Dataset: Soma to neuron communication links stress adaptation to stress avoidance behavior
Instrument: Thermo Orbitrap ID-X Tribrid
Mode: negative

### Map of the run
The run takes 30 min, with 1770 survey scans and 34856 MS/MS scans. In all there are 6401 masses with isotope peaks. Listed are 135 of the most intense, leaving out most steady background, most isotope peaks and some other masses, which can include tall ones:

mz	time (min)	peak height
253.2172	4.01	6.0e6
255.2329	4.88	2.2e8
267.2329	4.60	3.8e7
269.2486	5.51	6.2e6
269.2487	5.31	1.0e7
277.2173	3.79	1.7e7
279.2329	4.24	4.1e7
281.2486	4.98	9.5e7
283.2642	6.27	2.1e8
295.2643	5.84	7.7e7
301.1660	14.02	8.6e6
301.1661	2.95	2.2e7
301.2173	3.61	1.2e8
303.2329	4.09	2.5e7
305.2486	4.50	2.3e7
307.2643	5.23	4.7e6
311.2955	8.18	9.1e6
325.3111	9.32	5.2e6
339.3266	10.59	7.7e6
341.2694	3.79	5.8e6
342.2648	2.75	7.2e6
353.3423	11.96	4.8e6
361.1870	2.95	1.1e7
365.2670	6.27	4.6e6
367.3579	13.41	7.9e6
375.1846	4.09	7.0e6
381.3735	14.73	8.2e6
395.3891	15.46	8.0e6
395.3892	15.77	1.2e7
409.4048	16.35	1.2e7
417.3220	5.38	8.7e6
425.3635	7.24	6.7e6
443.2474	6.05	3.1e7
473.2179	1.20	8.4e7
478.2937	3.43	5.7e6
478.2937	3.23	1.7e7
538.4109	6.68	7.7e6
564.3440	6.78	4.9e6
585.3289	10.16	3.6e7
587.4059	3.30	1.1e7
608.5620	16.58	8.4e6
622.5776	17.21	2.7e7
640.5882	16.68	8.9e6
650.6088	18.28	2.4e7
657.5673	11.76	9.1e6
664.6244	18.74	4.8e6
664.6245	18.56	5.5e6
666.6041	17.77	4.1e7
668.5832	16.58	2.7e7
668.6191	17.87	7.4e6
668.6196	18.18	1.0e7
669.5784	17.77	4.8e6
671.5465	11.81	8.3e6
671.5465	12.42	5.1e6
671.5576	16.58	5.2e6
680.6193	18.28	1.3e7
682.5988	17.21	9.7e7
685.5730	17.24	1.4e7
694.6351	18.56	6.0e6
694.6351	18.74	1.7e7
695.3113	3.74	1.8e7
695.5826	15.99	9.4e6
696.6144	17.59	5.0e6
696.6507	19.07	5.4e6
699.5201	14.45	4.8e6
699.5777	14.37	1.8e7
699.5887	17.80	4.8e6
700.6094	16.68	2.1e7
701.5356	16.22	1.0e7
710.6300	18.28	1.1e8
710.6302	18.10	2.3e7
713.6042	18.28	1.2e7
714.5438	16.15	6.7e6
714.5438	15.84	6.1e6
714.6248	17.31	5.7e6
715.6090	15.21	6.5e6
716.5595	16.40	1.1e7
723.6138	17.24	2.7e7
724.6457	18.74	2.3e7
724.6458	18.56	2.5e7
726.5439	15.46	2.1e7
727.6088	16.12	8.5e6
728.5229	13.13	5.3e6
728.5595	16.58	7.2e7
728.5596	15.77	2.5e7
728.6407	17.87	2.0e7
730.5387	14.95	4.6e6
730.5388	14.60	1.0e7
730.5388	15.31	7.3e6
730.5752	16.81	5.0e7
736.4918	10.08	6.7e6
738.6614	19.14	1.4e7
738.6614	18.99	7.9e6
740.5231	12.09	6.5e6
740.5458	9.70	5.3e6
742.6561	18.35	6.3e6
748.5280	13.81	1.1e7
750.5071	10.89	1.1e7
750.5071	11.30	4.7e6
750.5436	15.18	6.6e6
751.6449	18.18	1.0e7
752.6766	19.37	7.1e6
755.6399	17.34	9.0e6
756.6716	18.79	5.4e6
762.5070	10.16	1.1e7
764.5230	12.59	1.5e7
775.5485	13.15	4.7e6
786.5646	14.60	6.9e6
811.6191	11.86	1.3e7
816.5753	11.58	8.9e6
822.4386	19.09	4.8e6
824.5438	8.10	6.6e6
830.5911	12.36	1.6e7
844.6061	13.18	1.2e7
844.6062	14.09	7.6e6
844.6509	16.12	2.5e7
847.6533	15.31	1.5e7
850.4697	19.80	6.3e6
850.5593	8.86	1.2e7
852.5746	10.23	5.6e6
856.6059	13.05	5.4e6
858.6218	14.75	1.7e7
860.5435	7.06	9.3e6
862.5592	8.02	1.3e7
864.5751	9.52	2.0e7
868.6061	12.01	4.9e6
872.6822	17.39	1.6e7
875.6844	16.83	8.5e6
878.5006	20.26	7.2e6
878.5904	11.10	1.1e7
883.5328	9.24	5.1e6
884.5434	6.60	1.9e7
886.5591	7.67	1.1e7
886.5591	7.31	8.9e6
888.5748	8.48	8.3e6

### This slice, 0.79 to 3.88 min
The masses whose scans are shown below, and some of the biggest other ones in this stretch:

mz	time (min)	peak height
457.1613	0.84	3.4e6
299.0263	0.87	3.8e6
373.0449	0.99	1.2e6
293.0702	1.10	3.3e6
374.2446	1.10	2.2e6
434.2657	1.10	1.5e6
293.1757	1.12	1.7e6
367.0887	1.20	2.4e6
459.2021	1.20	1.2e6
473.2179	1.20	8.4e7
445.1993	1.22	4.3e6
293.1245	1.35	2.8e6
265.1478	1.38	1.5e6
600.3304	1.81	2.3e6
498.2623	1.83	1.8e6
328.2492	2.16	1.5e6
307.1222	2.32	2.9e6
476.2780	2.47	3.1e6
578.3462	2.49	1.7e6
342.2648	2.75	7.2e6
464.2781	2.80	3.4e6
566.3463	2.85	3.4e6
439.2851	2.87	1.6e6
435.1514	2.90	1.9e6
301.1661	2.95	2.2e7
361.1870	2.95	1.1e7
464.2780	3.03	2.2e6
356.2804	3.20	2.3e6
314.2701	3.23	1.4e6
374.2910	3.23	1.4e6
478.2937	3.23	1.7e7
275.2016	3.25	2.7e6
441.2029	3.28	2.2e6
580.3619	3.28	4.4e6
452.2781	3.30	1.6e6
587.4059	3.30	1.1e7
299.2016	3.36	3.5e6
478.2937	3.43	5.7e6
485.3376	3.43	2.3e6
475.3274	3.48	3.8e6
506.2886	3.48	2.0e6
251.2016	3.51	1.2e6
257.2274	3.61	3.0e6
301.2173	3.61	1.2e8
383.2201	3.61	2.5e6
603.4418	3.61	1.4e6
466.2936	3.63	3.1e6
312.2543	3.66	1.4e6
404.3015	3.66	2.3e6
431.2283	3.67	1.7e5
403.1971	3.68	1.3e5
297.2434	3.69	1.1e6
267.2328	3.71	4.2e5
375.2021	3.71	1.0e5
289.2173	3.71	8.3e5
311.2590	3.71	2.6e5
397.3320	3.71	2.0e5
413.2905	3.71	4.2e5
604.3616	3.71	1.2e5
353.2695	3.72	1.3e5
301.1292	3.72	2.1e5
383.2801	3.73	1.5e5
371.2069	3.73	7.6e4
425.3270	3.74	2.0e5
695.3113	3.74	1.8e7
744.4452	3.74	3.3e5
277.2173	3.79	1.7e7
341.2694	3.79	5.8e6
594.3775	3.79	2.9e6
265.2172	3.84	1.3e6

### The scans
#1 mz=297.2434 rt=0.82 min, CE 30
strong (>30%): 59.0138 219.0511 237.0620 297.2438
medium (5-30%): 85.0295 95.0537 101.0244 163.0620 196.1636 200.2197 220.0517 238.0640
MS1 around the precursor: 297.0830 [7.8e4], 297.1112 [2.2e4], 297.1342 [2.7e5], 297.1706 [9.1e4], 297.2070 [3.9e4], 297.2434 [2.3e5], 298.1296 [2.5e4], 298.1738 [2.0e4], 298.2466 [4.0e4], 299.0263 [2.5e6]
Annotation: Composition C18H33O3-; not identified further. This scan alone may not settle the call. Some main peaks are unassigned, so the spectrum may be mixed. The spectrum may be mixed.

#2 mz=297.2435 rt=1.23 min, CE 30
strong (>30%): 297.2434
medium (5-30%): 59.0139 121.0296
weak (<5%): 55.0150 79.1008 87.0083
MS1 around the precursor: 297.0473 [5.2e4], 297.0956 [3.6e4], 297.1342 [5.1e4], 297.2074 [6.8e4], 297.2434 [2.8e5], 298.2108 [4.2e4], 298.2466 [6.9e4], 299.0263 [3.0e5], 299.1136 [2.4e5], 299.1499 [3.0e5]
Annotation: Composition C18H33O3-; not identified further.

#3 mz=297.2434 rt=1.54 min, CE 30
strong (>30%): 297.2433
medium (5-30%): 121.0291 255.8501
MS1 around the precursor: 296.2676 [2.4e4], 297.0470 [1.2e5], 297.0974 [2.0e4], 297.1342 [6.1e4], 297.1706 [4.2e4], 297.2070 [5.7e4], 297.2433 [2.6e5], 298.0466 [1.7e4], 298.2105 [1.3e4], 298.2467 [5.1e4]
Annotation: Ion formula probably C18H33O3-. This scan alone may not settle the call. The spectrum may be mixed.

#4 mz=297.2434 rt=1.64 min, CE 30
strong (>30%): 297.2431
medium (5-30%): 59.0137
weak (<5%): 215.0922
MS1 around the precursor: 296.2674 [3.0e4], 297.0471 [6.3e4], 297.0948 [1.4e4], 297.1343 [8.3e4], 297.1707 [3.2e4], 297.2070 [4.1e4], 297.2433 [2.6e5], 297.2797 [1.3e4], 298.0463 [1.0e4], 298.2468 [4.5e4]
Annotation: Likely formula C18H34O3 ([M-H]-, ion C18H33O3-). This scan alone may not settle the call. The spectrum may be mixed.
Annotated peaks:
- 297.2431: C18H33O3- (precursor)
- 59.0137: C2H3O2-

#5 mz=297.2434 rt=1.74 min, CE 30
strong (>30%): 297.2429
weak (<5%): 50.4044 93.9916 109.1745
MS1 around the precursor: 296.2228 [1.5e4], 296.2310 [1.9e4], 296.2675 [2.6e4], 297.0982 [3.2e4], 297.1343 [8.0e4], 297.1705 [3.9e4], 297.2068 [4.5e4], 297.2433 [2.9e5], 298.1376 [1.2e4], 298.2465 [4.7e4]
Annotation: Ion formula probably C18H33O3-. This scan alone may not settle the call.

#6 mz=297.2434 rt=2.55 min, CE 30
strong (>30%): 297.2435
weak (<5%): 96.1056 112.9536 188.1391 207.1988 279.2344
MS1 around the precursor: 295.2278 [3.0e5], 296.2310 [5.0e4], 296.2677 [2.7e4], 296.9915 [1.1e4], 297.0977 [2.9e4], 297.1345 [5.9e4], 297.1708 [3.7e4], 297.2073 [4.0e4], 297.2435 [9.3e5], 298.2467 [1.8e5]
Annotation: Likely formula C18H34O3 ([M-H]-, ion C18H33O3-).

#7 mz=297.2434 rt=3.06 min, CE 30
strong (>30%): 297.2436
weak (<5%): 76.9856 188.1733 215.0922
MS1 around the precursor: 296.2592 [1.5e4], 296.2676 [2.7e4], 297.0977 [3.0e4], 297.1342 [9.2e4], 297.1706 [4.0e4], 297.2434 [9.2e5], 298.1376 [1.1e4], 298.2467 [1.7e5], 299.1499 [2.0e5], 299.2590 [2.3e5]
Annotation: Ion formula probably C18H33O3-.

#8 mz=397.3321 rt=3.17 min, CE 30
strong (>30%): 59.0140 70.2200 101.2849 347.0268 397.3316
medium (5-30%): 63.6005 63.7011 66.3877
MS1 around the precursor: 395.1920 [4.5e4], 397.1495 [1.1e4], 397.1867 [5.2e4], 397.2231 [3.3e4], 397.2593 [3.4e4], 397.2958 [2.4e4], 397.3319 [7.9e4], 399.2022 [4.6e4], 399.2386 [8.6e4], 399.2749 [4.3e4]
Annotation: Ion formula probably C24H45O4-. This scan alone may not settle the call. Some main peaks are unassigned, so the spectrum may be mixed. The spectrum may be mixed.

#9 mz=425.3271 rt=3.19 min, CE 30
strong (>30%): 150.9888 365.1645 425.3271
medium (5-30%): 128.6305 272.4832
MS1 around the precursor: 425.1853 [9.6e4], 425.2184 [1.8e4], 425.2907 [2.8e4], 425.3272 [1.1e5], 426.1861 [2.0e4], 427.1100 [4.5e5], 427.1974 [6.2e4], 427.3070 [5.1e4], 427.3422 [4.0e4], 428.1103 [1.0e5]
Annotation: Composition C25H45O5-; not identified further. This scan alone may not settle the call. Some main peaks are unassigned, so the spectrum may be mixed. The spectrum may be mixed.

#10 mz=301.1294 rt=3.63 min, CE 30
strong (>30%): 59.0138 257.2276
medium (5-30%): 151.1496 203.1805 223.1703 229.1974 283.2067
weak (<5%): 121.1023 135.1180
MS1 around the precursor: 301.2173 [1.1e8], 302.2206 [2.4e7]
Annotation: Ion formula probably C14H21O7-. This scan alone may not settle the call. The spectrum may be mixed.

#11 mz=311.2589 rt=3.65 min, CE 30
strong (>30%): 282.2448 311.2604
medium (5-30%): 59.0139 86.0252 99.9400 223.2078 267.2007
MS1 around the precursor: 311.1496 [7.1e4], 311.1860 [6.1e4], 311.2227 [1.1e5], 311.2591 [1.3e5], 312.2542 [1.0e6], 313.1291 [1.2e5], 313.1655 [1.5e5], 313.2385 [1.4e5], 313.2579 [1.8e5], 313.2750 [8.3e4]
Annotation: Ion formula probably C19H35O3-. This scan alone may not settle the call. The spectrum may be mixed.

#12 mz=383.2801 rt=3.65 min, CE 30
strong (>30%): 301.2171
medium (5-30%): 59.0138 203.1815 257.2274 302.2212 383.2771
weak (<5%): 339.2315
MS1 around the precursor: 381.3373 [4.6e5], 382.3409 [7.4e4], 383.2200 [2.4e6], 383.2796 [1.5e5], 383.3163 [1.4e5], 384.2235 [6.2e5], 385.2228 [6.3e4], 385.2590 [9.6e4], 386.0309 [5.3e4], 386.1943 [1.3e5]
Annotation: Ion formula probably C22H39O5-. This scan alone may not settle the call. The spectrum may be mixed.
Annotated peaks:
- 383.2771: C22H39O5- (precursor)
- 301.2171: C20H29O2-
- 257.2274: C19H29-
- 203.1815: C15H23-
- 59.0138: C2H3O2-

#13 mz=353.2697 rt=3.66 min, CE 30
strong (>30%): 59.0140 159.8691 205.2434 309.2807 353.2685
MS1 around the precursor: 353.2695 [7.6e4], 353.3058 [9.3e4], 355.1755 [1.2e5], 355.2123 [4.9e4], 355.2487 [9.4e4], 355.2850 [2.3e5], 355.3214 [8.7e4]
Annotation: Composition C21H37O4-; not identified further.
Annotated peaks:
- 353.2685: C21H37O4- (precursor)
- 309.2807: C20H37O2- (CO2 lost)
- 59.0140: C2H3O2-

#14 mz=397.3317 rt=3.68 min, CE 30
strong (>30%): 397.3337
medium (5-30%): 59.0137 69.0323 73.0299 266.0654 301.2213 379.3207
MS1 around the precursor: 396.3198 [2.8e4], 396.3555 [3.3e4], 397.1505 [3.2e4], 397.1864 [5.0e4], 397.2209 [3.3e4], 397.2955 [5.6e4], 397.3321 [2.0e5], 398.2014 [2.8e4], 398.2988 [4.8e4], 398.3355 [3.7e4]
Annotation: Composition C24H45O4-; not identified further.
Annotated peaks:
- 397.3337: C24H45O4- (precursor)
- 379.3207: C24H43O3- (H2O lost)
- 73.0299: C3H5O2-
- 59.0137: C2H3O2-

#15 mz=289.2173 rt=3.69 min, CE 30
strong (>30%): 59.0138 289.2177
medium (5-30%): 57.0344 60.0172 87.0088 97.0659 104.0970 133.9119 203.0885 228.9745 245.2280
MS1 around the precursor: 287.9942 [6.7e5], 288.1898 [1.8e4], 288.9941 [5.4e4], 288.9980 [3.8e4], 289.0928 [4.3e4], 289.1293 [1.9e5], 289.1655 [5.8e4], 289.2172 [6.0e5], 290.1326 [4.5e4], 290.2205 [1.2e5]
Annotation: Ion formula probably C19H29O2-.
Annotated peaks:
- 289.2177: C19H29O2- (precursor)
- 245.2280: C18H29- (CO2 lost)
- 97.0659: C6H9O-
- 59.0138: C2H3O2-
- 57.0344: C3H5O-

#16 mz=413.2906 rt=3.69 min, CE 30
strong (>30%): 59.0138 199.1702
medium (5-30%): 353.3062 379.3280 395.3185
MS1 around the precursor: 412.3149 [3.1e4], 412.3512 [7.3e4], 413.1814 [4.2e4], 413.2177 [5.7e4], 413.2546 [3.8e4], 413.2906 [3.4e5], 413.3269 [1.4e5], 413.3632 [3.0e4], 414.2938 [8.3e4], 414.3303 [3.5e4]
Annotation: Ion formula probably C23H41O6-. This scan alone may not settle the call.
Annotated peaks:
- 199.1702: C12H23O2-
- 59.0138: C2H3O2-

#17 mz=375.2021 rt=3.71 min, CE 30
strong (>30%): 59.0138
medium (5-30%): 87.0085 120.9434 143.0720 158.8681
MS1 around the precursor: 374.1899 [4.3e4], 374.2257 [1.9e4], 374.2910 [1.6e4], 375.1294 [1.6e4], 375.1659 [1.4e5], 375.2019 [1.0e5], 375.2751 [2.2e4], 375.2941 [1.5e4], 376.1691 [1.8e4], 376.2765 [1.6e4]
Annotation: Composition C18H31O8-; not identified further.
Annotated peaks:
- 143.0720: C7H11O3-
- 87.0085: C3H3O3-
- 59.0138: C2H3O2-

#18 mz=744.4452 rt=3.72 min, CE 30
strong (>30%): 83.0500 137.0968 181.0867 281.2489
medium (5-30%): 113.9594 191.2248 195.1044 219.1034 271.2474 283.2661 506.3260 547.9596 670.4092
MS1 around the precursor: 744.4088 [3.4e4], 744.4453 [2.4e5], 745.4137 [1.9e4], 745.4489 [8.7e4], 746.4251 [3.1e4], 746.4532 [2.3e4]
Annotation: Ion formula probably C38H67NO11P-.
Annotated peaks:
- 670.4092: C35H61NO9P- (C3H6O2 lost)
- 506.3260: C25H49NO7P-
- 281.2489: C18H33O2-
- 219.1034: C13H15O3-
- 181.0867: C10H13O3-
- 137.0968: C9H13O-
- 83.0500: C5H7O-

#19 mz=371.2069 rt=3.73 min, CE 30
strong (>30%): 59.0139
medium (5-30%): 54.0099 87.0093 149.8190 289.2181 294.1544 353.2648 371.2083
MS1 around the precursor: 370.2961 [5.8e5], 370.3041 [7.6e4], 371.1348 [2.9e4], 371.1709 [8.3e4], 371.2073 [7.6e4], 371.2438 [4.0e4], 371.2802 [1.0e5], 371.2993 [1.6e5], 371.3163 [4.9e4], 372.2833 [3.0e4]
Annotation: Ion formula probably C19H31O7-. The spectrum may be mixed.
Annotated peaks:
- 371.2083: C19H31O7- (precursor)
- 87.0093: C3H3O3-
- 59.0139: C2H3O2-

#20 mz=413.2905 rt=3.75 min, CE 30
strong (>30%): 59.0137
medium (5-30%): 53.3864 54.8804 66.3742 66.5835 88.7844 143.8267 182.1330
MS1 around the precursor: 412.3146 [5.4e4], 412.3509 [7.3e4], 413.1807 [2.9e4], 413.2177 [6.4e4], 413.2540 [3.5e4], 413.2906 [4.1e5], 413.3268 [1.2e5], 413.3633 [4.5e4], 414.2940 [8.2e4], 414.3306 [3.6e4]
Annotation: Composition C23H41O6-; not identified further.

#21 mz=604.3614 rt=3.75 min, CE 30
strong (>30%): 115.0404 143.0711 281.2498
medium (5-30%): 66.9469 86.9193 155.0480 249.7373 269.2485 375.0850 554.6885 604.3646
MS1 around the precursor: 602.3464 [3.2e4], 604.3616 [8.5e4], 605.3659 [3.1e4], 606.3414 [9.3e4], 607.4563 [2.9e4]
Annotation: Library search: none. Formula: undetermined.

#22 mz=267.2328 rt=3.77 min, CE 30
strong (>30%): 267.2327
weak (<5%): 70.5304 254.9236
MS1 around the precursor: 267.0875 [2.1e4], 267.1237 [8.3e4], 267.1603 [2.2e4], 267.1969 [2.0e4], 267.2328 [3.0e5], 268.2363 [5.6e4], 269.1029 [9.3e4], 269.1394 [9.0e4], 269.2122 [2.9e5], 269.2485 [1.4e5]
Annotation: Composition C17H31O2-; not identified further. This scan alone may not settle the call.

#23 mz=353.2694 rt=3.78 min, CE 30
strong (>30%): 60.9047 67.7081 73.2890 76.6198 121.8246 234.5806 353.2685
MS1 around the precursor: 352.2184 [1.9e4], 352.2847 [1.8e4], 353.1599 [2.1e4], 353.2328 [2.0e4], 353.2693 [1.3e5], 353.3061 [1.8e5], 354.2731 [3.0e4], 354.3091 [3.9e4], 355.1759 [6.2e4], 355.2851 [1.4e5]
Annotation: Ion formula probably C21H37O4-. This scan alone may not settle the call. The spectrum may be mixed.

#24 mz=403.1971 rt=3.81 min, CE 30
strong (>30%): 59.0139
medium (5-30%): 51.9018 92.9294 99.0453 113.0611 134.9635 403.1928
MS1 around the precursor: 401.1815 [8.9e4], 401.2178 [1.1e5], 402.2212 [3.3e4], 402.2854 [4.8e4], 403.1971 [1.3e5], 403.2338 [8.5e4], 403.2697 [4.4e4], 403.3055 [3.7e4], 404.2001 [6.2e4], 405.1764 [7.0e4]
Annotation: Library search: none. Formula: undetermined. The spectrum may be mixed.

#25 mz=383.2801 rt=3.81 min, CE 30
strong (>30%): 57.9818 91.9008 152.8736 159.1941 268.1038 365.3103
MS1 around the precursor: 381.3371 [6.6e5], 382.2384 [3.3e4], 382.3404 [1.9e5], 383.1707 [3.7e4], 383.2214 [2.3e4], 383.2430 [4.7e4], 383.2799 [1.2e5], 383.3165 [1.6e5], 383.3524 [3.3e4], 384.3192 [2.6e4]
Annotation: Ion formula probably C22H39O5-. This scan alone may not settle the call. The spectrum may be mixed.

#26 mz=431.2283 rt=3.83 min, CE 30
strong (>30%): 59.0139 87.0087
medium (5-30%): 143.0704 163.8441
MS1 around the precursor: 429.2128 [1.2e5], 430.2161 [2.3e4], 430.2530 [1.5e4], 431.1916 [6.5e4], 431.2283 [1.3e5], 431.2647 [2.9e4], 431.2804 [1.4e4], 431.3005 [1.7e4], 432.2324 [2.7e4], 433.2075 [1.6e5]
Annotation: Ion formula probably C21H35O9-.
Annotated peaks:
- 87.0087: C3H3O3-
- 59.0139: C2H3O2-

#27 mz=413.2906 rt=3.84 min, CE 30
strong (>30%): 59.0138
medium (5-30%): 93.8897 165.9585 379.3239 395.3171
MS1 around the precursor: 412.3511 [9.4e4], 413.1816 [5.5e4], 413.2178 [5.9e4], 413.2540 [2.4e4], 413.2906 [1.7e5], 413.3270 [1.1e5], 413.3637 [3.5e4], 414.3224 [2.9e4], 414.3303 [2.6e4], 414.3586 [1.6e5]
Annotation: Composition C23H41O6-; not identified further. This scan alone may not settle the call. The spectrum may be mixed.
Annotated peaks:
- 59.0138: C2H3O2-

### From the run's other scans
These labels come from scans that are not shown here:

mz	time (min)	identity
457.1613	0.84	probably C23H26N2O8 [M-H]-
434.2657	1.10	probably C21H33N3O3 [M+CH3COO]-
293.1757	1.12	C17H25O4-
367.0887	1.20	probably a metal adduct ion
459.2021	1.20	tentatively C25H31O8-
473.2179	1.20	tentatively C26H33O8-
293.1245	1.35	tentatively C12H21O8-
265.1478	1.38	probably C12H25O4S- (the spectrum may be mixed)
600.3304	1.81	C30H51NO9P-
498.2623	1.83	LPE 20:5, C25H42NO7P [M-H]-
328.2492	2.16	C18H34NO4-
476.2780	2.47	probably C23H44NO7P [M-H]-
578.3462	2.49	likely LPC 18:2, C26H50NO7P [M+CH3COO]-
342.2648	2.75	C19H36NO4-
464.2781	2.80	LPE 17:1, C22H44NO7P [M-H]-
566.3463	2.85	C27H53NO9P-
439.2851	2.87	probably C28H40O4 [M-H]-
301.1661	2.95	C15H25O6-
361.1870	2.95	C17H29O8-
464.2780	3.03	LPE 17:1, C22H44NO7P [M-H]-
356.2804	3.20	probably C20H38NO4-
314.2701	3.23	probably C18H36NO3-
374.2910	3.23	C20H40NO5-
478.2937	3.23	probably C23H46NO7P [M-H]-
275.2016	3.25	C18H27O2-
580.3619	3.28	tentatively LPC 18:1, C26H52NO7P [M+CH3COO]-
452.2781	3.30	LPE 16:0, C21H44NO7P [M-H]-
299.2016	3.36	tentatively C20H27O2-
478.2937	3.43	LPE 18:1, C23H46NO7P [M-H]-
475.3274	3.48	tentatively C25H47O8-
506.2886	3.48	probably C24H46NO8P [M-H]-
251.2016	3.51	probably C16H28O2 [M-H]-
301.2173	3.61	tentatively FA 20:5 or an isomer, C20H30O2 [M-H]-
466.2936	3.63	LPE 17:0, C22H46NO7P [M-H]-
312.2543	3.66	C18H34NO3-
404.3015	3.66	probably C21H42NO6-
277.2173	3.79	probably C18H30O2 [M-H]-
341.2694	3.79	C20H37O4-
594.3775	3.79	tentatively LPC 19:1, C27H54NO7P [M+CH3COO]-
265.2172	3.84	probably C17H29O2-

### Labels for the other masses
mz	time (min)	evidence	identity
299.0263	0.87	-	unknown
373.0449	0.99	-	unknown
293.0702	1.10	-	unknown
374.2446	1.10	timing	probably [M-H]- of the molecule that gives 434.2657 (C21H33N3O3)
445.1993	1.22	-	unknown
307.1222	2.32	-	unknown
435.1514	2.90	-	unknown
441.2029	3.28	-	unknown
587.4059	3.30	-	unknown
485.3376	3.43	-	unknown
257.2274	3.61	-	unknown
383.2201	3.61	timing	probably [M-H+CH3COONa]- of the molecule that gives 301.2173 (tentatively FA 20:5 or an isomer)
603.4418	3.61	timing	probably [2M-H]- of the molecule that gives 301.2173 (tentatively FA 20:5 or an isomer)
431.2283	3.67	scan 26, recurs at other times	tentatively C21H35O9- (perhaps background, or a peak's tail)
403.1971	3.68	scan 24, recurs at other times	unknown (perhaps background, or a peak's tail)
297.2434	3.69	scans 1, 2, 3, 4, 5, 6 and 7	probably C18H34O3 [M-H]- (the spectrum may be mixed)
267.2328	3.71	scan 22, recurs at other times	probably C17H31O2- (perhaps background, or a peak's tail)
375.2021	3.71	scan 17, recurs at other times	C18H31O8- (perhaps background, or a peak's tail)
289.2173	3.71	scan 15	tentatively C19H29O2-
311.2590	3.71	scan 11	tentatively C19H35O3- (the spectrum may be mixed)
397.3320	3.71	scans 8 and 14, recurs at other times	tentatively C24H45O4- (the spectrum may be mixed) (perhaps background, or a peak's tail)
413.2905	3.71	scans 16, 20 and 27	tentatively C23H41O6-
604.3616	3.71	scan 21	unknown
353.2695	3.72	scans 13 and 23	C21H37O4-
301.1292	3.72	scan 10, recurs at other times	tentatively C14H21O7- (the spectrum may be mixed) (perhaps background, or a peak's tail)
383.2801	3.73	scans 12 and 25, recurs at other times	tentatively C22H39O5- (the spectrum may be mixed) (perhaps background, or a peak's tail)
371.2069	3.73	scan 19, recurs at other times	tentatively C19H31O7- (the spectrum may be mixed) (perhaps background, or a peak's tail)
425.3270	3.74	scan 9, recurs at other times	probably C25H45O5- (the spectrum may be mixed) (perhaps background, or a peak's tail)
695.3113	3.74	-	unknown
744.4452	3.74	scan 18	tentatively C38H67NO11P-

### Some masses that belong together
- At 1.10 min, 2 masses probably come from one molecule, C21H33N3O3: 434.2657 [M+CH3COO]- and 374.2446 [M-H]-.
- At 3.61 min, 3 masses probably come from one molecule, tentatively FA 20:5 or an isomer (C20H30O2): 301.2173 [M-H]-, 383.2201 [M-H+CH3COONa]- and 603.4418 [2M-H]-.